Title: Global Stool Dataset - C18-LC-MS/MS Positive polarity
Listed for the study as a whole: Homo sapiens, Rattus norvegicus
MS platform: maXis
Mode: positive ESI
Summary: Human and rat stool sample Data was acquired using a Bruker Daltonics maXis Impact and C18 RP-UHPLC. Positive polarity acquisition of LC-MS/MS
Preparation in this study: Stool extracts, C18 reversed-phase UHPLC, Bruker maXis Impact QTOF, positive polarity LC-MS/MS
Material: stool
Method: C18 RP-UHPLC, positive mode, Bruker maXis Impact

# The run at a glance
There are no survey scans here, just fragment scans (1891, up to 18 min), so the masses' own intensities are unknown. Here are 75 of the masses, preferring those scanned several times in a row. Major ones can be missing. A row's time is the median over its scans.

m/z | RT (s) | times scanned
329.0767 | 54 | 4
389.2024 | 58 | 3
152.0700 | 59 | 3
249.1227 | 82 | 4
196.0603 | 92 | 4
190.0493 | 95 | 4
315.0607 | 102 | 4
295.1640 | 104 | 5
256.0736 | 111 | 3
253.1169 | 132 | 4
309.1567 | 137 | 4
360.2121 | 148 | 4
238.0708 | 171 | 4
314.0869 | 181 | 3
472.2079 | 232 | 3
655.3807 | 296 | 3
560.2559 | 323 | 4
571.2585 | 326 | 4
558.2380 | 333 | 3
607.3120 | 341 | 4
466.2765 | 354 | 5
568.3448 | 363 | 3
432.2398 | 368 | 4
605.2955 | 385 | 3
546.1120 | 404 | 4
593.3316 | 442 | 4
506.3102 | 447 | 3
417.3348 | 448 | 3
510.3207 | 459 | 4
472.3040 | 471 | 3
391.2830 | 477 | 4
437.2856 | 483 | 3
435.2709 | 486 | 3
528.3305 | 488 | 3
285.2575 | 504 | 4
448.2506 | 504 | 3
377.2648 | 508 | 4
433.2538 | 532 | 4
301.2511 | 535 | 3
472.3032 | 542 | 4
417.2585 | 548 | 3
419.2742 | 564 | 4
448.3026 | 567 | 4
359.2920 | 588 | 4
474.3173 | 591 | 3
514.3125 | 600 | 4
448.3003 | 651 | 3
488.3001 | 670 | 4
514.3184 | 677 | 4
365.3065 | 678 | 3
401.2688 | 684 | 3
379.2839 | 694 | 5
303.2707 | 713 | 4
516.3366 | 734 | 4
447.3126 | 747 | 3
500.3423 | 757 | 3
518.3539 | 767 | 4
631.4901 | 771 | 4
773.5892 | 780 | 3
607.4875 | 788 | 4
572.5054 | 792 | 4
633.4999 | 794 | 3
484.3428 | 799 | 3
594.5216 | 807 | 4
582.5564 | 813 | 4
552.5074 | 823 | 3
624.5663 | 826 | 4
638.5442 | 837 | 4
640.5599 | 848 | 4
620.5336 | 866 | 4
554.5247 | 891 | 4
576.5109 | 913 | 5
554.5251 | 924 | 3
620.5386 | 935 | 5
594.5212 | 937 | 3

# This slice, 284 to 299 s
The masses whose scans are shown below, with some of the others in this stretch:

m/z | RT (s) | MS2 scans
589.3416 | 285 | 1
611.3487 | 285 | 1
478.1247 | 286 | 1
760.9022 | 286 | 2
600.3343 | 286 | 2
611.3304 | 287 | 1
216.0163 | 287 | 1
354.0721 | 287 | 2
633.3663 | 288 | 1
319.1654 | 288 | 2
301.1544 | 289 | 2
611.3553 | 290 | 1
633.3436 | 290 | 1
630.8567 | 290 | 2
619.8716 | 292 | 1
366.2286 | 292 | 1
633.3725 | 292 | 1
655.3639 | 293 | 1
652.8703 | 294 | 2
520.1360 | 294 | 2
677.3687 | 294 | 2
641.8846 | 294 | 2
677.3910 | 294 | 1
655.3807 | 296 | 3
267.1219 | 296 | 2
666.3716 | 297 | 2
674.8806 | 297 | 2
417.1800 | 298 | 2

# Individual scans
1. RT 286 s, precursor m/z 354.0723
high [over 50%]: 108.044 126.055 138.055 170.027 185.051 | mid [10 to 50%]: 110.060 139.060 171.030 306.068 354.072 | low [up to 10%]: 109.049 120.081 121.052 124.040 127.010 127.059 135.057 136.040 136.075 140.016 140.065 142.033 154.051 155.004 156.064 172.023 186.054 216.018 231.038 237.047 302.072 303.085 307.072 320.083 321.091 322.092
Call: [M+H]+, C15H13F2N3O3S, COc1c(CSc2nc3ccc(OC(F)F)cc3[nH]2)[nH]ccc1=O, 4'-O-Demethyl pantoprazole sulfide [level 2].
Peak assignments:
354.072 C15H14F2N3O3S+ (precursor)
320.083 C15H12F2N3O3+ loss of H2S
306.068 C14H10F2N3O3+ loss of CH4S
302.072 C15H10F2N3O2+
185.051 C8H7F2N2O+ (*c1nc2ccc(OC(F)F)cc2[nH]1)
136.040 C4H7FNO3+
135.057 C4H8FN2O2+
124.040 C3H7FNO3+

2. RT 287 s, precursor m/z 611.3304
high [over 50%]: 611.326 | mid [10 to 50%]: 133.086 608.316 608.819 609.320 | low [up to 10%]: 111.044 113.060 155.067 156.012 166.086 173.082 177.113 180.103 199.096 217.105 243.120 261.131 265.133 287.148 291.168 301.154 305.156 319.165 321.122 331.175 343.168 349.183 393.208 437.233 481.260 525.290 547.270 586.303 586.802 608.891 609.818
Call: Small ions: 133.086 C6H13O3+, 113.060 C6H9O2+, 111.044 C6H7O2+. Commonly read as 133.086 (polyethylene glycol unit), though other structures fit.

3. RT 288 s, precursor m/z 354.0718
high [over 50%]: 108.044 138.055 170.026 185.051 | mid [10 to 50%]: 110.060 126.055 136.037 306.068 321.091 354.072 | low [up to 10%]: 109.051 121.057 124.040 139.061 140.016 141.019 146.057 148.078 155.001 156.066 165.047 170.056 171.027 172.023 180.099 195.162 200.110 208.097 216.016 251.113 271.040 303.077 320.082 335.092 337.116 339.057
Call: [M+H]+ of C15H13F2N3O3S. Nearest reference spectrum 4'-O-Demethyl pantoprazole sulfide, COc1c(CSc2nc3ccc(OC(F)F)cc3[nH]2)[nH]ccc1=O; the fit is partial, so an isomer is as likely.
Peak assignments:
354.072 C15H14F2N3O3S+ (precursor)
321.091 C15H13F2N3O3+•
320.082 C15H12F2N3O3+ loss of H2S
306.068 C14H10F2N3O3+ loss of CH4S
110.060 C6H8NO+

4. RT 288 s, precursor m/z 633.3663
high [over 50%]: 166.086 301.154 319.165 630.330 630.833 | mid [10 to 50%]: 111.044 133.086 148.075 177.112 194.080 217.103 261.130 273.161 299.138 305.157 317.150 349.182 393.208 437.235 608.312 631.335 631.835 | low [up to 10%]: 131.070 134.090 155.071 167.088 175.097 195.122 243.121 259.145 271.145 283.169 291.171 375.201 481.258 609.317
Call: Small ions: 111.044 C6H7O2+.

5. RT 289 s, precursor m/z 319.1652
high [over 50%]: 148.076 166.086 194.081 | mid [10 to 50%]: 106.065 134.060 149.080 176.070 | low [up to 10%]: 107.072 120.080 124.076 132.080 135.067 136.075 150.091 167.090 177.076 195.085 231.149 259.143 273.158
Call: C17H23N2O4+; most likely C17H22N2O4 as [M+H]+. No structure assigned. Confidence 0.88.
Peak assignments:
259.143 C15H19N2O2+ loss of C2H4O2
194.081 C10H12NO3+
176.070 C10H10NO2+
166.086 C9H12NO2+
148.076 C9H10NO+
136.075 C8H10NO+
134.060 C8H8NO+
132.080 C9H10N+
124.076 C7H10NO+
106.065 C7H8N+

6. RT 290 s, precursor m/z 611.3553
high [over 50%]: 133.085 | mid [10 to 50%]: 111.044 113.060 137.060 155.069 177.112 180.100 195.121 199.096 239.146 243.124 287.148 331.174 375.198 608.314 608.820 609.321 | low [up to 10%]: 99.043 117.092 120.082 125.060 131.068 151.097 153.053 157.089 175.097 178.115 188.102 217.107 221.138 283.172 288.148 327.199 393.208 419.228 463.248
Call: Small ions: 125.060 C7H9O2+, 113.060 C6H9O2+.

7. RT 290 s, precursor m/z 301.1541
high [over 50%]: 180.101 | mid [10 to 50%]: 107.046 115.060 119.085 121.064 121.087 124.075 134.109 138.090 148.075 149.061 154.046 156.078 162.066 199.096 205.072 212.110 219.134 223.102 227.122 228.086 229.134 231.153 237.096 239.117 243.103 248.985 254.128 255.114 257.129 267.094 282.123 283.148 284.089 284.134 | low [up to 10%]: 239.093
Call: C17H21N2O3+; most likely C17H20N2O3 as [M+H]+. No structure assigned. Confidence 0.88.
Peak assignments:
257.129 C15H17N2O2+ loss of C2H4O
239.117 C15H15N2O+ loss of C2H6O2
229.134 C14H17N2O+ loss of C3H4O2
205.072 C11H11NO3+•
180.101 C10H14NO2+
162.066 C10H10O2+•
148.075 C9H10NO+
138.090 C8H12NO+
134.109 C10H14+•
124.075 C7H10NO+
121.064 C8H9O+
119.085 C9H11+
107.046 C2H7N2O3+

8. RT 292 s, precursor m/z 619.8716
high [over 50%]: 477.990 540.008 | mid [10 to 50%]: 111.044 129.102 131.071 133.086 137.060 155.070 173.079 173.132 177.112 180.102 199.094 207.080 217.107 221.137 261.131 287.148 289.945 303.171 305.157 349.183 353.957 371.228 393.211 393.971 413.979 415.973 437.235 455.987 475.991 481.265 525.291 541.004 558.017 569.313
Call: Small ions: 173.132 C13H17+, 129.102 C6H13N2O+, 111.044 C6H7O2+.

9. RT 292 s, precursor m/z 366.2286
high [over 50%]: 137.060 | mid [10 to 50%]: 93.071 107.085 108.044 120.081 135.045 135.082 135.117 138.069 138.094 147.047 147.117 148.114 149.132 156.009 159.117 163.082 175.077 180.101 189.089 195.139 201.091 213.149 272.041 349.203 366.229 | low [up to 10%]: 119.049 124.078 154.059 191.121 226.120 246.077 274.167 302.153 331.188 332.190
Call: Tentative composition C20H32NO5+. This scan alone may not settle the call. Confidence 0.62.
Peak assignments:
366.229 C20H32NO5+ (precursor)
331.188 C20H27O4+ loss of H2O + NH3
213.149 C12H21O3+
201.091 C13H13O2+
189.089 C12H13O2+
180.101 C10H14NO2+
159.117 C12H15+
149.132 C11H17+
147.117 C11H15+
137.060 C8H9O2+
135.117 C10H15+
119.049 C8H7O+
108.044 C6H6NO+
107.085 C8H11+
93.071 C7H9+

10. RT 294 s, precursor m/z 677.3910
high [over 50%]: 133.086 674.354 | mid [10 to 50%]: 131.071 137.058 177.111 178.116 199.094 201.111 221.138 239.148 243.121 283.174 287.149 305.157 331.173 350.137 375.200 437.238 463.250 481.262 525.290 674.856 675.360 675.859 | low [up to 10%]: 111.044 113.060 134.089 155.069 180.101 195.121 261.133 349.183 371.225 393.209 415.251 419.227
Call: Small ions: 133.086 C6H13O3+, 111.044 C6H7O2+. Commonly read as 133.086 (polyethylene glycol unit), though other structures fit.

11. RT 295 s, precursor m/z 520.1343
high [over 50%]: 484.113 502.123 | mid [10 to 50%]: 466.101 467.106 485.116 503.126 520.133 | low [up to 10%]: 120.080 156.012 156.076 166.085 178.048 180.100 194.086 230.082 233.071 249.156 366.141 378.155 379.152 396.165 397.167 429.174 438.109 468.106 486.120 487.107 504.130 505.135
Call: Mass differences fit H2O to 502.123, 2 H2O to 484.113, 3 H2O to 466.101. Ranked ion formulas (unconfirmed): C22H28NNaO10P+ 0.08.

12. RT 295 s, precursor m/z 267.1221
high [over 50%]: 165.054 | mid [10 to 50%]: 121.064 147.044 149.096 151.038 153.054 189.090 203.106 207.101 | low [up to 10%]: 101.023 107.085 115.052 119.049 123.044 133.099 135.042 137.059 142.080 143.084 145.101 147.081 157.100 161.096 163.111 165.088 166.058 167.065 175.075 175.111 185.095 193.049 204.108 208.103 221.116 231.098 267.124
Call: The ion is C14H19O5+. Confidence 0.98.
Peak assignments:
267.124 C14H19O5+ (precursor)
221.116 C13H17O3+ loss of CH2O2
207.101 C12H15O3+ loss of C2H4O2
203.106 C13H15O2+ loss of CH2O2 + H2O
193.049 C10H9O4+ loss of C4H10O
189.090 C12H13O2+ loss of C2H6O3
185.095 C13H13O+
175.111 C12H15O+ loss of C2H4O4
165.054 C9H9O3+
163.111 C11H15O+
161.096 C11H13O+
157.100 C12H13+
153.054 C8H9O3+
151.038 C8H7O3+
149.096 C10H13O+
147.081 C10H11O+
147.044 C9H7O2+
145.101 C11H13+
123.044 C7H7O2+
121.064 C8H9O+
119.049 C8H7O+

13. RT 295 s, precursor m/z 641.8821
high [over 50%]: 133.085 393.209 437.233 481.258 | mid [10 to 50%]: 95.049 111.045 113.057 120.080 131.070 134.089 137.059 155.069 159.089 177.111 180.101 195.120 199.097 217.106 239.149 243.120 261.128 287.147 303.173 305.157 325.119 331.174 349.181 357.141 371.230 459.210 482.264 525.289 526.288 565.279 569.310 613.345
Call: Small ions: 131.070 C6H11O3+, 120.080 C8H10N+, 111.045 C6H7O2+, 95.049 C6H7O+. Commonly read as 120.080 (phenylalanine immonium), though other structures fit.

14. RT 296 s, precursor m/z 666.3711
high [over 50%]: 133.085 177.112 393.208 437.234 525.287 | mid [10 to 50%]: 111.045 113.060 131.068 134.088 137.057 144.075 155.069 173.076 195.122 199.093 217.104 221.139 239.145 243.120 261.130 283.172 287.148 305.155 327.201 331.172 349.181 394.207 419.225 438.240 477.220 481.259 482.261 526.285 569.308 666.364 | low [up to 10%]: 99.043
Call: Small ions: 113.060 C6H9O2+.

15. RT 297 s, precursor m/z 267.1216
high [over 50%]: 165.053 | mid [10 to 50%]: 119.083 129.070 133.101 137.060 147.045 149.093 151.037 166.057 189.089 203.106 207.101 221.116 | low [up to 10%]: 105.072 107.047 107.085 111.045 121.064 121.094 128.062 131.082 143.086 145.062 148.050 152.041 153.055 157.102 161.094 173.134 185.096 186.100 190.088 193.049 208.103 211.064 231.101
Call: The ion is C14H19O5+. Confidence 0.98.
Peak assignments:
231.101 C14H15O3+ loss of 2 H2O
221.116 C13H17O3+ loss of CH2O2
207.101 C12H15O3+ loss of C2H4O2
203.106 C13H15O2+ loss of CH2O2 + H2O
193.049 C10H9O4+ loss of C4H10O
189.089 C12H13O2+ loss of C2H6O3
185.096 C13H13O+
165.053 C9H9O3+
161.094 C11H13O+
153.055 C8H9O3+
151.037 C8H7O3+
137.060 C8H9O2+
133.101 C10H13+
121.064 C8H9O+
111.045 C6H7O2+
107.085 C8H11+

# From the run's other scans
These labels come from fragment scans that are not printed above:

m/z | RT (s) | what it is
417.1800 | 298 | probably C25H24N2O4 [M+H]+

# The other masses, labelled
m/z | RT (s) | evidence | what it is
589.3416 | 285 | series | probably a PEG-type polymer or detergent, in a series with steps of C2H4O
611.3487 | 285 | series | probably a PEG-type polymer or detergent, in a series with steps of C2H4O
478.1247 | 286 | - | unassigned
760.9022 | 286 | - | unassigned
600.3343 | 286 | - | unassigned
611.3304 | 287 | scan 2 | unassigned
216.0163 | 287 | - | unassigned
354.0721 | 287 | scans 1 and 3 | putatively 4'-O-Demethyl pantoprazole sulfide, C15H13F2N3O3S [M+H]+
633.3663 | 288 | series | probably a PEG-type polymer or detergent, in a series with steps of C2H4O
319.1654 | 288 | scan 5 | probably C17H22N2O4 [M+H]+
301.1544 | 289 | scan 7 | probably C17H20N2O3 [M+H]+
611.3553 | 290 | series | probably a PEG-type polymer or detergent, in a series with steps of C2H4O
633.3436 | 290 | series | probably a PEG-type polymer or detergent, in a series with steps of C2H4O
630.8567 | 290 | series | probably a PEG-type polymer or detergent, in a series with steps of C2H4O
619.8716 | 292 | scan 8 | unassigned
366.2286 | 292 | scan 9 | tentatively C20H32NO5+
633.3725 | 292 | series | probably a PEG-type polymer or detergent, in a series with steps of C2H4O
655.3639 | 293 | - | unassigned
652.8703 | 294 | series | probably a PEG-type polymer or detergent, in a series with steps of C2H4O
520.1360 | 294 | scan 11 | unassigned
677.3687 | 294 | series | probably a PEG-type polymer or detergent, in a series with steps of C2H4O
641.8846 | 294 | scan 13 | unassigned
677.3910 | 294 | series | probably a PEG-type polymer or detergent, in a series with steps of C2H4O
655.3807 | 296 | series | probably a PEG-type polymer or detergent, in a series with steps of C2H4O
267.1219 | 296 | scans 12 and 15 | C14H19O5+
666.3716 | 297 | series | probably a PEG-type polymer or detergent, in a series with steps of C2H4O
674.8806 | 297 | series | probably a PEG-type polymer or detergent, in a series with steps of C2H4O